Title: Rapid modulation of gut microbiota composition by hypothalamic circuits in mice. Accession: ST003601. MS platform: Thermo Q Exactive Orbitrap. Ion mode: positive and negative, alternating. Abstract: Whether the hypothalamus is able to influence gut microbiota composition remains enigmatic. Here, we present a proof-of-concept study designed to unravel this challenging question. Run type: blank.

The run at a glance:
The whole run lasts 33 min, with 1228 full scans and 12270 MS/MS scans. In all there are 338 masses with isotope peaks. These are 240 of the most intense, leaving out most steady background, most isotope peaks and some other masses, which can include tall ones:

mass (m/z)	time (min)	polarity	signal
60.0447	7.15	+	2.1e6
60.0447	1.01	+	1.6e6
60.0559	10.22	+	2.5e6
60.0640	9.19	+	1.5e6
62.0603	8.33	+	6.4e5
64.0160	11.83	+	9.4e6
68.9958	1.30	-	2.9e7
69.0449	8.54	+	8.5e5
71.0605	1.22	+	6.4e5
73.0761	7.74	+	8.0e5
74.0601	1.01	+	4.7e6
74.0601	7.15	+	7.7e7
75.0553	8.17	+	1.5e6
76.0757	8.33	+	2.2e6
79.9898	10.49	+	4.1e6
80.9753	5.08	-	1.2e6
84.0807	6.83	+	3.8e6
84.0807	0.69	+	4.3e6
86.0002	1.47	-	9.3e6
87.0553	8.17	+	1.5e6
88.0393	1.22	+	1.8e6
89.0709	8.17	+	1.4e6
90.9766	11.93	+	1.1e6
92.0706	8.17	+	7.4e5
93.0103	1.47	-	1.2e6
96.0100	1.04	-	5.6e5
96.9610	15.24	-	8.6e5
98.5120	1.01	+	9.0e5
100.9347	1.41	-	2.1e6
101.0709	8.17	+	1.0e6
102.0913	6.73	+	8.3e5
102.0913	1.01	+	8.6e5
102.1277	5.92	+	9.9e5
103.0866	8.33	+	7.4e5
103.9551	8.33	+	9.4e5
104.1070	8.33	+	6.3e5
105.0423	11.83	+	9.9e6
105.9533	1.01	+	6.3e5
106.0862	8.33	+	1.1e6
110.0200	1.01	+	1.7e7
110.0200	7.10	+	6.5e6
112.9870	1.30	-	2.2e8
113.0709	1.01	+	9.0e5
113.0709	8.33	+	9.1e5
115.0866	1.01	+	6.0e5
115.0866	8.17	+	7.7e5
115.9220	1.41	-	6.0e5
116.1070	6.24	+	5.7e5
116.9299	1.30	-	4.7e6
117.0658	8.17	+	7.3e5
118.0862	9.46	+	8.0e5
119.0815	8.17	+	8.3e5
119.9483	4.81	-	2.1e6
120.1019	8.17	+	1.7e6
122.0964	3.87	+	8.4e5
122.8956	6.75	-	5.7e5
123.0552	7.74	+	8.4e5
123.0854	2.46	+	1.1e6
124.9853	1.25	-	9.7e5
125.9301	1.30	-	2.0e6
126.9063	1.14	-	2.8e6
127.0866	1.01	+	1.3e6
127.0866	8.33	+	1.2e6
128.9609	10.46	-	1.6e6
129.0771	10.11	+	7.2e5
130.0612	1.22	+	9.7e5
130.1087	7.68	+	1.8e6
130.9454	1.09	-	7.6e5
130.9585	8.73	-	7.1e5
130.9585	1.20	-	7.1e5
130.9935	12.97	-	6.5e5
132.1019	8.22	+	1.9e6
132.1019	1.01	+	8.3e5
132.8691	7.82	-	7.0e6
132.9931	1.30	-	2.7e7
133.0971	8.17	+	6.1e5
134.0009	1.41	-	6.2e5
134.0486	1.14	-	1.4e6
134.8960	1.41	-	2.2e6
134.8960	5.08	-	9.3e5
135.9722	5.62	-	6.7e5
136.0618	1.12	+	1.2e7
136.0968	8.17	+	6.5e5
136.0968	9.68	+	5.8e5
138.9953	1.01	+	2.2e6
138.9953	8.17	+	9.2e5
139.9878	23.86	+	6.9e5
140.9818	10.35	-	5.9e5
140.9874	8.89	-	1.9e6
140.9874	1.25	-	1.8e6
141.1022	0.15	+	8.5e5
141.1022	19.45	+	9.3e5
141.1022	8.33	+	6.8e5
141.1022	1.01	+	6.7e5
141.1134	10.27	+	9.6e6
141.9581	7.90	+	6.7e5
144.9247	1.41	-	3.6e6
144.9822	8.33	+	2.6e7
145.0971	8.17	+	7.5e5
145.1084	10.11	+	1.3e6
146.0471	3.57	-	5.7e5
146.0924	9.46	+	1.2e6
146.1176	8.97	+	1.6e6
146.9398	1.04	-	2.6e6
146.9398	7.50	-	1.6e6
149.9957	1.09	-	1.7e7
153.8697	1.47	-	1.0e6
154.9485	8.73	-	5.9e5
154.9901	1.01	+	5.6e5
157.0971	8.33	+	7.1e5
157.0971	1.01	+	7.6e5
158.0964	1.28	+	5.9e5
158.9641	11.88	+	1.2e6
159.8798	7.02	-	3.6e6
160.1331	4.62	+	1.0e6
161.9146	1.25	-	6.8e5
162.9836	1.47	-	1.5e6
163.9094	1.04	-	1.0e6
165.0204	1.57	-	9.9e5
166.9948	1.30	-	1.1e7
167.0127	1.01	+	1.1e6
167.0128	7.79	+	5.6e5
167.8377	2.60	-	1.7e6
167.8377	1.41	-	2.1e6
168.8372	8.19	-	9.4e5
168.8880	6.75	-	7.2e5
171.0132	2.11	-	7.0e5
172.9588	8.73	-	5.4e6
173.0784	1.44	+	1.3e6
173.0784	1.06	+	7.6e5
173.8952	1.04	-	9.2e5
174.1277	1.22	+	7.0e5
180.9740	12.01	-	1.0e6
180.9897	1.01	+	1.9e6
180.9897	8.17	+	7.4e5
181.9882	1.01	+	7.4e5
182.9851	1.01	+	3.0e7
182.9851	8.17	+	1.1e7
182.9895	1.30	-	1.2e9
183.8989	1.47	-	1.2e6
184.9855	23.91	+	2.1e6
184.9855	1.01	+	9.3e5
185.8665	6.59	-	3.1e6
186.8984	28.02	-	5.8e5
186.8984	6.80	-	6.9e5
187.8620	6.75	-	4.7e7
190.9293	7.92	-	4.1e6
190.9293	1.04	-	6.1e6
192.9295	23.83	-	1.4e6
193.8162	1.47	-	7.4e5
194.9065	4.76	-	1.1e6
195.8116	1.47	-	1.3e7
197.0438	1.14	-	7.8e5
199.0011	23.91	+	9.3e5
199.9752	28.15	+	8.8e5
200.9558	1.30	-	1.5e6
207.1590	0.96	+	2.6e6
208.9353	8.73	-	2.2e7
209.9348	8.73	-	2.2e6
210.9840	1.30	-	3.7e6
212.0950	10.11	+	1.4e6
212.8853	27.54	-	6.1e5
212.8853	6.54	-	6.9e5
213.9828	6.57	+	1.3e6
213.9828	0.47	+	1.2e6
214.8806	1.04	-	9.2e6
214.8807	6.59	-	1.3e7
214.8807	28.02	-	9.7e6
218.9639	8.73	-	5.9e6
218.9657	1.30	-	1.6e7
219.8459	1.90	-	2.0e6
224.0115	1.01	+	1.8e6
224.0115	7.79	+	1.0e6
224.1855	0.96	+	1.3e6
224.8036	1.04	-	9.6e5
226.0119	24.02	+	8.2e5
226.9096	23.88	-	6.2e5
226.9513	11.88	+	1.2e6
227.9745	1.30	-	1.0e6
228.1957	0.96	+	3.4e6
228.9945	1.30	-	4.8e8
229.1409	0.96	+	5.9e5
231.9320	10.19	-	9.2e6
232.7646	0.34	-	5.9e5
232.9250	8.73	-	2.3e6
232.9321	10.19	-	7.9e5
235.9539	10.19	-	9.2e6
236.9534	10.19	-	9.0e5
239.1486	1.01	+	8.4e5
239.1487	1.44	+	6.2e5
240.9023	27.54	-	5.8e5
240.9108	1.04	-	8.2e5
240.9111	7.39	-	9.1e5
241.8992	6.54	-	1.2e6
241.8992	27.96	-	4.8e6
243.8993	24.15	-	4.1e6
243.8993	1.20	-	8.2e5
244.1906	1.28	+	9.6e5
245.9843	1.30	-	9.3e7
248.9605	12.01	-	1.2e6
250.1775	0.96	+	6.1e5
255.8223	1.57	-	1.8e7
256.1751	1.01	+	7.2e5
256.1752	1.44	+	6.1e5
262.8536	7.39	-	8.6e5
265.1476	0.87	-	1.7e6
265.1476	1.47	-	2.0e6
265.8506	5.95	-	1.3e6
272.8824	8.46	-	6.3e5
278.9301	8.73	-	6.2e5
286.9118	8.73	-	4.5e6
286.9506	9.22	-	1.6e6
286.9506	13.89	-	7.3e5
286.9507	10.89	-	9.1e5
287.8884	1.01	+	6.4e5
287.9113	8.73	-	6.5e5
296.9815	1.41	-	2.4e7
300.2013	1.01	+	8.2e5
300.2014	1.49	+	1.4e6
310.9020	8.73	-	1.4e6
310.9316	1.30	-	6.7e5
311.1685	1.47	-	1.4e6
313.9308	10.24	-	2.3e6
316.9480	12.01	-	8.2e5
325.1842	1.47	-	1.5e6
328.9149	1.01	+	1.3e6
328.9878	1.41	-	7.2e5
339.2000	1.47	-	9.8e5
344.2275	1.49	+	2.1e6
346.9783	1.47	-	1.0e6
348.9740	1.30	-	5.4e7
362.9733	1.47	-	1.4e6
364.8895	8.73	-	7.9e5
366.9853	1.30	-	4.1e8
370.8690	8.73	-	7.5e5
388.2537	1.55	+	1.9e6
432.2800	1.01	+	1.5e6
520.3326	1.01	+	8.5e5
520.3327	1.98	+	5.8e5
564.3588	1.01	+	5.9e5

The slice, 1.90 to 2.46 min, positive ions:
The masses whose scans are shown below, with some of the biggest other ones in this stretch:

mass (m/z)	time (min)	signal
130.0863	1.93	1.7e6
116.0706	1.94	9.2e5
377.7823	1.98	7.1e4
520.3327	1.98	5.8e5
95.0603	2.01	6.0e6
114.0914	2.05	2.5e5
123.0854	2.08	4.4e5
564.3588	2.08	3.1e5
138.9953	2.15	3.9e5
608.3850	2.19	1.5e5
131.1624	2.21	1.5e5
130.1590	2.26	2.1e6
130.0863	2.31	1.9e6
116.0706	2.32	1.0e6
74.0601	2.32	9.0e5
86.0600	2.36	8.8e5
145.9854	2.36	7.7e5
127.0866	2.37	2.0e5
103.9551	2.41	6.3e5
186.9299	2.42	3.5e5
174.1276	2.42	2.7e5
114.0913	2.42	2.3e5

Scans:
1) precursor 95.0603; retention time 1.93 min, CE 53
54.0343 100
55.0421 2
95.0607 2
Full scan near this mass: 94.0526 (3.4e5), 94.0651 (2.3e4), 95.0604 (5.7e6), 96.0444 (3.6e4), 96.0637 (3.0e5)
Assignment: Ion formula C5H7N2+; adduct and structure open.
Fragment ions:
- 54.0343 C3H4N+ (loss of C2H3N)
- 95.0607 C5H7N2+ (precursor)

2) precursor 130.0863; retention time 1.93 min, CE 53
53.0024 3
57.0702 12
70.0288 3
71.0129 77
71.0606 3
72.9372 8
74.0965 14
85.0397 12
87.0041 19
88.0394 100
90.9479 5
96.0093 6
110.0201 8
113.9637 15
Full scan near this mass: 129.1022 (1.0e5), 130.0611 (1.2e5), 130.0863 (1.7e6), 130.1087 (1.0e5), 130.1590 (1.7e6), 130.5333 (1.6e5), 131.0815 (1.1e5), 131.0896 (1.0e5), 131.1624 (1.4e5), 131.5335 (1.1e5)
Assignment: C6H12NO2+; most likely C6H11NO2 as [M+H]+. No structure assigned.
Fragment ions:
- 57.0702 C4H9+ (loss of C2H3NO2)
- 71.0129 C3H3O2+ (loss of C3H9N)
- 74.0965 C4H12N+ (loss of C2O2)
- 88.0394 C3H6NO2+ (loss of C3H6)
Candidates for C6H11NO2 [M+H]+, with the chance of each:
- 0.09 CC(C)NC(=O)C=CO (in silico)
- 0.03 3-propoxyprop-2-enamide, CCCOC=CC(N)=O
- 0.03 3-hydroxy-N-propylprop-2-enamide, CCCNC(=O)C=CO
- 0.85 other

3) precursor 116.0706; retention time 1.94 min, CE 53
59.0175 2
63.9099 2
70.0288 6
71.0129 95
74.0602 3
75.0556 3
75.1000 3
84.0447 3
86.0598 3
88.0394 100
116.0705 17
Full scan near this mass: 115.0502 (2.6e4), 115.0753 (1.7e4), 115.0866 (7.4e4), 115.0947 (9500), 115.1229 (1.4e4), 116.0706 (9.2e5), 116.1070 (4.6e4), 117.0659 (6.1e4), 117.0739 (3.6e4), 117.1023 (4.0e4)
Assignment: Ion formula C5H10NO2+; adduct and structure open.
Fragment ions:
- 70.0288 C3H4NO+ (loss of C2H6O)
- 71.0129 C3H3O2+ (loss of C2H7N)
- 88.0394 C3H6NO2+ (loss of C2H4)
- 116.0705 C5H10NO2+ (precursor)

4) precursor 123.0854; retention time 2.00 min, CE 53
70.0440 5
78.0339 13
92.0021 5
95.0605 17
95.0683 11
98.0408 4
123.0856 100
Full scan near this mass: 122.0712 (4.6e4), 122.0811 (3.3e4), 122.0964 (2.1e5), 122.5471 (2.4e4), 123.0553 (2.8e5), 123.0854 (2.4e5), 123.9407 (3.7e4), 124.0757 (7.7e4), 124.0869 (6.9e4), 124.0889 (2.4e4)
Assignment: No formula scored well. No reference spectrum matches. The spectrum may be mixed.

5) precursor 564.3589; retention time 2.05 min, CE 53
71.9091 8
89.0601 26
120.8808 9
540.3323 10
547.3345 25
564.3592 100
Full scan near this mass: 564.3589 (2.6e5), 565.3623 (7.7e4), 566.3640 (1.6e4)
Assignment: Tentatively dodecaethylene glycol, OCCOCCOCCOCCOCCOCCOCCOCCOCCOCCOCCOCCO (C24H50O13, [M+NH4]+).
Fragment ions:
- 89.0601 C4H9O2+
- 547.3345 C24H51O13+ (loss of NH3)
- 564.3592 C24H54NO13+ (precursor)
Candidates for C24H50O13 [M+NH4]+, with the chance of each:
- 0.59 dodecaethylene glycol, OCCOCCOCCOCCOCCOCCOCCOCCOCCOCCOCCOCCO
- 0.41 other

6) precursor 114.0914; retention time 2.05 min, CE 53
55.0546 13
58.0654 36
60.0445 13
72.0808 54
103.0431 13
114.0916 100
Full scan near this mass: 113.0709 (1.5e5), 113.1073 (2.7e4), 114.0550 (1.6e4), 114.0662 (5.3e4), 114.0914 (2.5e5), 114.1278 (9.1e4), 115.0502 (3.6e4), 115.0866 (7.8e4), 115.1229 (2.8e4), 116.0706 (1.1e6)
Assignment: Ion formula C6H12NO+; adduct and structure open.
Fragment ions:
- 55.0546 C4H7+ (loss of C2H5NO)
- 58.0654 C3H8N+ (loss of C3H4O)
- 60.0445 C2H6NO+ (loss of C4H6)
- 72.0808 C4H10N+ (loss of C2H2O)
- 114.0916 C6H12NO+ (precursor)

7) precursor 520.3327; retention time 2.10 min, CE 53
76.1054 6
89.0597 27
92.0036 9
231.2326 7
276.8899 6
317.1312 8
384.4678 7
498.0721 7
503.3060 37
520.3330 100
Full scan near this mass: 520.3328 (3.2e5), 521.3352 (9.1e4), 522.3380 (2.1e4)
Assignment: Losses from the precursor: NH3 to 503.3060. No formula scored well. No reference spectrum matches.

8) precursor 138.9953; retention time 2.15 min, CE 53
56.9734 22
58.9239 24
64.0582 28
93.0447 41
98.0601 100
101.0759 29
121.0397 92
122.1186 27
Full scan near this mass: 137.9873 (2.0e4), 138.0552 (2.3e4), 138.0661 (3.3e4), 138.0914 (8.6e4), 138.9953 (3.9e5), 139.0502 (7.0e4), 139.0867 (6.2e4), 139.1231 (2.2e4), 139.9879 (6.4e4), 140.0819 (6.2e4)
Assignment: No formula scored well. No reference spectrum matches.

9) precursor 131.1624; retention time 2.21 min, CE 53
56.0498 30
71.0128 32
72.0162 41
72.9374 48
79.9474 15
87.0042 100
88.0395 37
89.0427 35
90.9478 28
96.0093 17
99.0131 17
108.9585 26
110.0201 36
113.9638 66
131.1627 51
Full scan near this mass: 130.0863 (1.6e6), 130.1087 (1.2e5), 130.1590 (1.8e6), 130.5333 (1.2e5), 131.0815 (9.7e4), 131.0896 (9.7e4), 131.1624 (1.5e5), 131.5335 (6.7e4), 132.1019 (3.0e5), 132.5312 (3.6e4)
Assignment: Ion formula C8H20N+; adduct and structure open. What was isolated is the M+1 isotope of that ion. The spectrum may be mixed.

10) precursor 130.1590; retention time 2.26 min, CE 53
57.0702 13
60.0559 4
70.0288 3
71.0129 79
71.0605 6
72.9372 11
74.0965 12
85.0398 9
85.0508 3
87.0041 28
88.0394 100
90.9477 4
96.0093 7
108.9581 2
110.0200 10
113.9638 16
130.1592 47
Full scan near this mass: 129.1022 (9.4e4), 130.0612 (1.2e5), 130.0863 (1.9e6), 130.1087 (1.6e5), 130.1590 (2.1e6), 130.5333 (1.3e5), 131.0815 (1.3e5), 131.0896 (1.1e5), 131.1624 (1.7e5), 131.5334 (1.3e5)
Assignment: Ion formula C8H20N+; adduct and structure open. Some main peaks are unassigned, so the spectrum may be mixed. The spectrum may be mixed.

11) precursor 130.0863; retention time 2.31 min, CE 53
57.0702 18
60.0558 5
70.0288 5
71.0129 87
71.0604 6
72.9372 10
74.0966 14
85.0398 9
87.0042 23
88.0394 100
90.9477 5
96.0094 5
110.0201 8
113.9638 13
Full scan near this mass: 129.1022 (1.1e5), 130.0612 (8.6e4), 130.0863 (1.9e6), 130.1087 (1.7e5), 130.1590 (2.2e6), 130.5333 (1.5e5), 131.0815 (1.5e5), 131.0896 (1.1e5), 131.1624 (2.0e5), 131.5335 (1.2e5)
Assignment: Best ion formula, uncertain: C6H12NO2+. This spectrum alone may not be enough to confirm it. The spectrum may be mixed.
Fragment ions:
- 57.0702 C4H9+ (loss of C2H3NO2)
- 70.0288 C3H4NO+ (loss of C3H8O)
- 71.0129 C3H3O2+ (loss of C3H9N)
- 74.0966 C4H12N+ (loss of C2O2)
- 88.0394 C3H6NO2+ (loss of C3H6)

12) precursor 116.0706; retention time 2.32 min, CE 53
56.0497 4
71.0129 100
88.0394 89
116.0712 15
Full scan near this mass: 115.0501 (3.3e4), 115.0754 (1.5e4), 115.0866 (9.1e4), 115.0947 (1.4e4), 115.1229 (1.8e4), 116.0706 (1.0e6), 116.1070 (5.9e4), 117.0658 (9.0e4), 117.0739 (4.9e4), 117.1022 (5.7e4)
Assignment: C5H10NO2+; most likely C5H9NO2 as [M+H]+. No structure assigned.
Fragment ions:
- 71.0129 C3H3O2+ (loss of C2H7N)
- 88.0394 C3H6NO2+ (loss of C2H4)
- 116.0712 C5H10NO2+ (precursor)

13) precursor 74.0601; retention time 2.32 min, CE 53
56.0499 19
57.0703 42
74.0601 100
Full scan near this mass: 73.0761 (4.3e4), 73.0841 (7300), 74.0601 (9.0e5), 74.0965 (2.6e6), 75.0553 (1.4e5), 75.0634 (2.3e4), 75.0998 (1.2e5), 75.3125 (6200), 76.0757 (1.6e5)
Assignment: Best ion formula, uncertain: C3H8NO+. The spectrum may be mixed.

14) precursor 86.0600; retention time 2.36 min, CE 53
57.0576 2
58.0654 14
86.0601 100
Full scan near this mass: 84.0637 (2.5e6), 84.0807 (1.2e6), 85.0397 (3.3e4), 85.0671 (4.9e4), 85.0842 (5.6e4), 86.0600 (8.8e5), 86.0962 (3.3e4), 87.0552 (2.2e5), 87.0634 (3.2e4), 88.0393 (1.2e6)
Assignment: Ion formula C4H8NO+; adduct and structure open.
Fragment ions:
- 58.0654 C3H8N+ (loss of CO)
- 86.0601 C4H8NO+ (precursor)

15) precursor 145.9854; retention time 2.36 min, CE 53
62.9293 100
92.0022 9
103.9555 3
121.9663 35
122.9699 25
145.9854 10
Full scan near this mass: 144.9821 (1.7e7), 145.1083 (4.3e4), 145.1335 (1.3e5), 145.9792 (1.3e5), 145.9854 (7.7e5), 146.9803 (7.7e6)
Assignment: Likely inorganic or metal-containing ion.

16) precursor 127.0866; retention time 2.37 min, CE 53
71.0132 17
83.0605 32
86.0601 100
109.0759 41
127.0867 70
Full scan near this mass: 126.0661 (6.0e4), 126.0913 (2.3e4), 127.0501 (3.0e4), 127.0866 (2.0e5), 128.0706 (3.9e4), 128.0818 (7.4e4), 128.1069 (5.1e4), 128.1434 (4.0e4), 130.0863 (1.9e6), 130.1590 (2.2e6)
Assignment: Ion formula C6H11N2O+; adduct and structure open.
Fragment ions:
- 83.0605 C4H7N2+ (loss of C2H4O)
- 86.0601 C4H8NO+ (loss of C2H3N)
- 109.0759 C6H9N2+ (loss of H2O)
- 127.0867 C6H11N2O+ (precursor)

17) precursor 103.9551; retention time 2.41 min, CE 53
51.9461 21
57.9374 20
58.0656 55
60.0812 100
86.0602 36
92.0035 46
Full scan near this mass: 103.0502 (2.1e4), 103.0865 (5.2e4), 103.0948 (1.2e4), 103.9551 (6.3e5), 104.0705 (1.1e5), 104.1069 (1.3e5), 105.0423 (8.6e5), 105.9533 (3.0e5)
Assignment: No formula scored well. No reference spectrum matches.

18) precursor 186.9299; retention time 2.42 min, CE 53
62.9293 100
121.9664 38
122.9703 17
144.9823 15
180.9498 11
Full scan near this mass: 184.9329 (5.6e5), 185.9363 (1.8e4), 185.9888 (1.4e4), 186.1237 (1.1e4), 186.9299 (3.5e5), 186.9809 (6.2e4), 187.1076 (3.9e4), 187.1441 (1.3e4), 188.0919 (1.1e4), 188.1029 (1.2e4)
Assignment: Likely inorganic or metal-containing ion.

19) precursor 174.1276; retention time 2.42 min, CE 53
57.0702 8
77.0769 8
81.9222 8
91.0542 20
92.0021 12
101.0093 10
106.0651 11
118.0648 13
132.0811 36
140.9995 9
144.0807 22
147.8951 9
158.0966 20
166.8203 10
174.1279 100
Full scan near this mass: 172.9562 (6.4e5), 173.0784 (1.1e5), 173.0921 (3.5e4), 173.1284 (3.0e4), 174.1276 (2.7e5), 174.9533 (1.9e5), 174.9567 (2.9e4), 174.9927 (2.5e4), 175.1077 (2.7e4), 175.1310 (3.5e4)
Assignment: Ion formula C12H16N+; adduct and structure open.
Fragment ions:
- 57.0702 C4H9+ (loss of C8H7N)
- 91.0542 C7H7+ (loss of C5H9N)
- 106.0651 C7H8N+ (loss of C5H8)
- 118.0648 C8H8N+ (loss of C4H8)
- 132.0811 C9H10N+ (loss of C3H6)
- 144.0807 C10H10N+ (loss of C2H6)
- 158.0966 C11H12N+ (loss of CH4)
- 174.1279 C12H16N+ (precursor)

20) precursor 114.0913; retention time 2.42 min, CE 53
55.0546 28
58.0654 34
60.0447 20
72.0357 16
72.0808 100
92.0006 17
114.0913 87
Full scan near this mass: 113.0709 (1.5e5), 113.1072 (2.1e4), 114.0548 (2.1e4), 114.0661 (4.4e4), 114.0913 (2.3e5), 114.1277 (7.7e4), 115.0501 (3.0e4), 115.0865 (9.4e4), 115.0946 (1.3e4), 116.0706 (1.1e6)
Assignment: Ion formula C6H12NO+; adduct and structure open.
Fragment ions:
- 55.0546 C4H7+ (loss of C2H5NO)
- 58.0654 C3H8N+ (loss of C3H4O)
- 60.0447 C2H6NO+ (loss of C4H6)
- 72.0808 C4H10N+ (loss of C2H2O)
- 114.0913 C6H12NO+ (precursor)
Candidates for C6H11NO [M+H]+, with the chance of each:
- 0.13 2,4,4-Trimethyl-2-oxazoline, CC1=NC(C)(C)CO1
- 0.87 other

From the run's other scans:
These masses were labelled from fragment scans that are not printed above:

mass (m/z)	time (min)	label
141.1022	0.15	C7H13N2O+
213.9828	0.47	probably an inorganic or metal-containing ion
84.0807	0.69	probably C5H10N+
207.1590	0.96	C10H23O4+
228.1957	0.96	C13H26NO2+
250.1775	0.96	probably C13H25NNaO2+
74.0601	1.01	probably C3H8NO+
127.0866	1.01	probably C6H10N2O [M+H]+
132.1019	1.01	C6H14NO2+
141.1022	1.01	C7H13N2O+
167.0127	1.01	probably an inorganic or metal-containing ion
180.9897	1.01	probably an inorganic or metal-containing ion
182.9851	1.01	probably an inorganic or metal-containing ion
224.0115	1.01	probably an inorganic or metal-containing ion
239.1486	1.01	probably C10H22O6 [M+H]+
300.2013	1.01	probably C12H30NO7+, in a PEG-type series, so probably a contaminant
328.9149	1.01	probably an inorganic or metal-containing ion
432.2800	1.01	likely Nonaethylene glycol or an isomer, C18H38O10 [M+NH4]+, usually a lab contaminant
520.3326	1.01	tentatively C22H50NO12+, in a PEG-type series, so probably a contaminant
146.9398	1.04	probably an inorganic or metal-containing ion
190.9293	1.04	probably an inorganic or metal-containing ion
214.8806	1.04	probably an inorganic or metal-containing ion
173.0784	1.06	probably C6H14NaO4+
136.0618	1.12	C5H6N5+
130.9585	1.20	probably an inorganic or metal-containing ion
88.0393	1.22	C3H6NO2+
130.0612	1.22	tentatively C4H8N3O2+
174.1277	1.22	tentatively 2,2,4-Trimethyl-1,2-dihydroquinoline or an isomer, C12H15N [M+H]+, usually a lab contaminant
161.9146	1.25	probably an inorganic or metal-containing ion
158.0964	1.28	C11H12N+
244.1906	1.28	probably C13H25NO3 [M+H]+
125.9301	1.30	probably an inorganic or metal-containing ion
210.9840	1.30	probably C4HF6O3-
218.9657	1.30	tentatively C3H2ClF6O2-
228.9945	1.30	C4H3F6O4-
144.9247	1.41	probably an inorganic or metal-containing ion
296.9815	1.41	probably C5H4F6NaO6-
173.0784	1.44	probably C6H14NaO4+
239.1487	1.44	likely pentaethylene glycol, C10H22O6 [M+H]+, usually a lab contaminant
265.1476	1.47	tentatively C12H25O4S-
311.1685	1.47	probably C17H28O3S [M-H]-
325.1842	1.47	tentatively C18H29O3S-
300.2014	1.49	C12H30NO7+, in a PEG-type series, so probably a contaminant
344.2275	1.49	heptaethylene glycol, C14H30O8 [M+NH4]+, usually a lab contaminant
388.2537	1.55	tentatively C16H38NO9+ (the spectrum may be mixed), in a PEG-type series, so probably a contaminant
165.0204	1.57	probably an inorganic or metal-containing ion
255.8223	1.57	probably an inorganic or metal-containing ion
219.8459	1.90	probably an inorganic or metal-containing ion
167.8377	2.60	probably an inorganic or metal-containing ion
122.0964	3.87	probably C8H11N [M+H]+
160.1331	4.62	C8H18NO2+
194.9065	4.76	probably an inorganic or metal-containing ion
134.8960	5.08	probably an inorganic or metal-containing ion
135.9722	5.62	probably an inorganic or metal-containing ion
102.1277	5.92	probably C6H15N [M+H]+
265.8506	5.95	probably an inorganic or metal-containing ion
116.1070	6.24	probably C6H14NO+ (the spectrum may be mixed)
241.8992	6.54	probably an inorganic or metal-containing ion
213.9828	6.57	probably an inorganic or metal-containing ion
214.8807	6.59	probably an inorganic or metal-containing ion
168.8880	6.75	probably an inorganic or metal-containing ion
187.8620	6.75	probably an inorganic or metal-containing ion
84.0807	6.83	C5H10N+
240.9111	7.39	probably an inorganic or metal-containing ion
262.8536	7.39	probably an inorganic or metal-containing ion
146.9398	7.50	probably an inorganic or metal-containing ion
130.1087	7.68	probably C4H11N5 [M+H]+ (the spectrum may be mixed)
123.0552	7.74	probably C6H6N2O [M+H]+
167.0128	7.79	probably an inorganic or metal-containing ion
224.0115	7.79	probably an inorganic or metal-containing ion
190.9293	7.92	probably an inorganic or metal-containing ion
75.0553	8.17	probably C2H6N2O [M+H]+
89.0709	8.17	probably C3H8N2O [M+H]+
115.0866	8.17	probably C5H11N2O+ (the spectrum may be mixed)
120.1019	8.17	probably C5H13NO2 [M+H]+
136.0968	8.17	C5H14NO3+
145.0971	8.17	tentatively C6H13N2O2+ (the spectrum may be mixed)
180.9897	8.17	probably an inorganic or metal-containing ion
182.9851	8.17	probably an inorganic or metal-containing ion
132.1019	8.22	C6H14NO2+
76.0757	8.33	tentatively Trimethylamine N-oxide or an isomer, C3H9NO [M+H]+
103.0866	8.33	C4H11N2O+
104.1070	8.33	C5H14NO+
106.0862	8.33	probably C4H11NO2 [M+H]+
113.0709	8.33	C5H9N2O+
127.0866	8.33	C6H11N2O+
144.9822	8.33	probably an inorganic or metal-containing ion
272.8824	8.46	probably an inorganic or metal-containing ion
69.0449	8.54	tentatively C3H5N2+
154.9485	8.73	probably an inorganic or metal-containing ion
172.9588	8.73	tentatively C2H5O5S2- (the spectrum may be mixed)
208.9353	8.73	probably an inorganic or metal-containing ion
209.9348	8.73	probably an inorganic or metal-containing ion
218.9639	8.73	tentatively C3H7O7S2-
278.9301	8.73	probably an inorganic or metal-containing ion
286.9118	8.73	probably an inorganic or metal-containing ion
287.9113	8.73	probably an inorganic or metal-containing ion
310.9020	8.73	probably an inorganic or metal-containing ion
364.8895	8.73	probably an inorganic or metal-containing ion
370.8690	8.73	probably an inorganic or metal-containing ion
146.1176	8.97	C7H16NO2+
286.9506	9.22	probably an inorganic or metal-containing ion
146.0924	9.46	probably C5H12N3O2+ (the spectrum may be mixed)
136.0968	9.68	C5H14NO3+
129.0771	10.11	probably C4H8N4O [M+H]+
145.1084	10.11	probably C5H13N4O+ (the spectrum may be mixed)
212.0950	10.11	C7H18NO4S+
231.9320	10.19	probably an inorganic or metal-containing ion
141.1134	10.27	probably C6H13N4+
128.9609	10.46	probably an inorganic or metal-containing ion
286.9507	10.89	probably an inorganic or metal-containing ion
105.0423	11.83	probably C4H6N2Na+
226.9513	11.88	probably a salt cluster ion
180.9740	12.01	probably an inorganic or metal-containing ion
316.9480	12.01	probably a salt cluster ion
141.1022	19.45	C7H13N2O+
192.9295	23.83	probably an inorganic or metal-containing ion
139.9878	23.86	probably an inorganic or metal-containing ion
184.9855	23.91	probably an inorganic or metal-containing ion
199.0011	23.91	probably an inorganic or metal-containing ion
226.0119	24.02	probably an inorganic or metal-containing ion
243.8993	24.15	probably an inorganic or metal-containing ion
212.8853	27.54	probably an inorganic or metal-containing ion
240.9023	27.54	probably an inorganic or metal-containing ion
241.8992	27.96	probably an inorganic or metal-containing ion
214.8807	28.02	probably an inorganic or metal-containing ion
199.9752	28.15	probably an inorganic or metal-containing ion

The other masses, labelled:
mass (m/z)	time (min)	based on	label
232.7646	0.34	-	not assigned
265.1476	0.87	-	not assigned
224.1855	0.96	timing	probably [M+NH4]+ of the molecule that gives 207.1590 (C10H22O4)
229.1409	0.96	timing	probably [M+Na]+ of the molecule that gives 207.1590 (C10H22O4)
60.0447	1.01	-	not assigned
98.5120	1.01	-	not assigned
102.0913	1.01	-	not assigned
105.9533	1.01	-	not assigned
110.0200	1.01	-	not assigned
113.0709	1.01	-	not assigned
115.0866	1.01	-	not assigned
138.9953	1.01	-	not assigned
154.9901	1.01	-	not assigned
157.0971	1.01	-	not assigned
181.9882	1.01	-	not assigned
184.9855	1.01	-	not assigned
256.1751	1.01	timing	probably [M+NH4]+ of the molecule that gives 239.1486 (C10H22O6)
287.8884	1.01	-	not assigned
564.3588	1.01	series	probably an ethoxylated polymer, one of a series 44.026 Da apart in neutral mass
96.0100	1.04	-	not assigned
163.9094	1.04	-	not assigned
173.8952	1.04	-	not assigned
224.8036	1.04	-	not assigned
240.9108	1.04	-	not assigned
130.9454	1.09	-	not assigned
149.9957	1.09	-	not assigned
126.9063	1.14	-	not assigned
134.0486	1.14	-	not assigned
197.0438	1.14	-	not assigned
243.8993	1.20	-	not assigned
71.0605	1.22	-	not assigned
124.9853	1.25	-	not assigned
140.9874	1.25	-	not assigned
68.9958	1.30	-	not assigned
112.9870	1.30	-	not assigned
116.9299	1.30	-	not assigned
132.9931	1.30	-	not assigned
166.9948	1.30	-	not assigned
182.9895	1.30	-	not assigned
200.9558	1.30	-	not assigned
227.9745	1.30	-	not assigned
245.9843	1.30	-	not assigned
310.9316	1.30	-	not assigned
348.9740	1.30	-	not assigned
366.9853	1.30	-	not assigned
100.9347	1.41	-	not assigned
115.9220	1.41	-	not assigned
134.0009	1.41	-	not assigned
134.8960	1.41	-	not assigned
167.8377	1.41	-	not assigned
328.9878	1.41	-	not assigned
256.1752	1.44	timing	probably [M+NH4]+ of the molecule that gives 239.1487 (likely pentaethylene glycol), usually a lab contaminant
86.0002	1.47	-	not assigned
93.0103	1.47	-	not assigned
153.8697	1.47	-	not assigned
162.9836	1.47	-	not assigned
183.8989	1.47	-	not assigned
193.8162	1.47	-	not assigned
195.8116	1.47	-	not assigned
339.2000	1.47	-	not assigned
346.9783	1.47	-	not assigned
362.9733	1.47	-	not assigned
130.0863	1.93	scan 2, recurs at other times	probably C6H11NO2 [M+H]+ (perhaps background, or a peak's tail)
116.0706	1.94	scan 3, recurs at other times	C5H10NO2+ (perhaps background, or a peak's tail)
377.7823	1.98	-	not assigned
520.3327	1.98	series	probably an ethoxylated polymer, one of a series 44.026 Da apart in neutral mass
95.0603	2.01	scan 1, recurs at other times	C5H7N2+ (perhaps background, or a peak's tail)
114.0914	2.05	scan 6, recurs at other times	C6H12NO+ (perhaps background, or a peak's tail)
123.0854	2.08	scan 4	not assigned
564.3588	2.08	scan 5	tentatively dodecaethylene glycol, C24H50O13 [M+NH4]+, usually a lab contaminant
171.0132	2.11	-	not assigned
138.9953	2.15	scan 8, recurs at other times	not assigned (perhaps background, or a peak's tail)
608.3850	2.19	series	probably an ethoxylated polymer, one of a series 44.026 Da apart in neutral mass
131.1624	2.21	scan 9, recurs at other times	perhaps an isotope peak of C8H20N+ (perhaps background, or a peak's tail)
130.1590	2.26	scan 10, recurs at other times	probably C8H20N+ (the spectrum may be mixed) (perhaps background, or a peak's tail)
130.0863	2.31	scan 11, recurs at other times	tentatively C6H12NO2+ (the spectrum may be mixed) (perhaps background, or a peak's tail)
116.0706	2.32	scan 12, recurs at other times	probably C5H9NO2 [M+H]+ (perhaps background, or a peak's tail)
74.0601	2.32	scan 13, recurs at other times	tentatively C3H8NO+ (the spectrum may be mixed) (perhaps background, or a peak's tail)
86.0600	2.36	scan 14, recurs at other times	C4H8NO+ (perhaps background, or a peak's tail)
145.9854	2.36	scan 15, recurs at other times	probably an inorganic or metal-containing ion (perhaps background, or a peak's tail)
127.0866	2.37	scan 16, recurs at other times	C6H11N2O+ (perhaps background, or a peak's tail)
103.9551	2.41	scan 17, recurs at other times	not assigned (perhaps background, or a peak's tail)
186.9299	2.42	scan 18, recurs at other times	probably an inorganic or metal-containing ion (perhaps background, or a peak's tail)
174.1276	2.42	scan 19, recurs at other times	C12H16N+ (perhaps background, or a peak's tail)
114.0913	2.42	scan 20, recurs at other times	C6H12NO+ (perhaps background, or a peak's tail)
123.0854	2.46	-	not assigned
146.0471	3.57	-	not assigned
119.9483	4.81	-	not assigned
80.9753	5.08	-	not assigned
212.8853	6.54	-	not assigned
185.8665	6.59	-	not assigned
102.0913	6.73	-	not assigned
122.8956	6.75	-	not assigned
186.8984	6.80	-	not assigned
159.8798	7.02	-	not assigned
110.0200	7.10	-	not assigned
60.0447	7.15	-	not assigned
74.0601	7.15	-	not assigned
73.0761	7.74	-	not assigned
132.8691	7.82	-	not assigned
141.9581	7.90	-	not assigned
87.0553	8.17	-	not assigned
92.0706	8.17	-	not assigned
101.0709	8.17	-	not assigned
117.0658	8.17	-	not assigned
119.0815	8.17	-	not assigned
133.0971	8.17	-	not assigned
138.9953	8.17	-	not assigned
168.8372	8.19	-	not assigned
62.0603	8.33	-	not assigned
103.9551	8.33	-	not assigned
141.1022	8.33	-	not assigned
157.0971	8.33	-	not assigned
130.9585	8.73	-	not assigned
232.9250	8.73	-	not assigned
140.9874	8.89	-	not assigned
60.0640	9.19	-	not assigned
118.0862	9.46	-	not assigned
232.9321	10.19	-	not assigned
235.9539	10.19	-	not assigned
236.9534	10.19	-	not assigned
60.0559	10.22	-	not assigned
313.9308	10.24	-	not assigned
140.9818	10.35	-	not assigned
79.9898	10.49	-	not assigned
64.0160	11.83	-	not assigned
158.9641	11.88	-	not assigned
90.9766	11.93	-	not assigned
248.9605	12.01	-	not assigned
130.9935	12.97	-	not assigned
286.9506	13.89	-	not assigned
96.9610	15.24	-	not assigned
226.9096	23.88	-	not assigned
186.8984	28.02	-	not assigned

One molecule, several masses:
- At 0.96 min, 3 masses probably come from one molecule, C10H22O4: 207.1590 [M+H]+, 229.1409 [M+Na]+ and 224.1855 [M+NH4]+.
- At 1.01 min, 2 masses probably come from one molecule, C10H22O6: 239.1486 [M+H]+ and 256.1751 [M+NH4]+.
- At 1.44 min, 2 masses probably come from one molecule, likely pentaethylene glycol (C10H22O6), usually a lab contaminant: 239.1487 [M+H]+ and 256.1752 [M+NH4]+.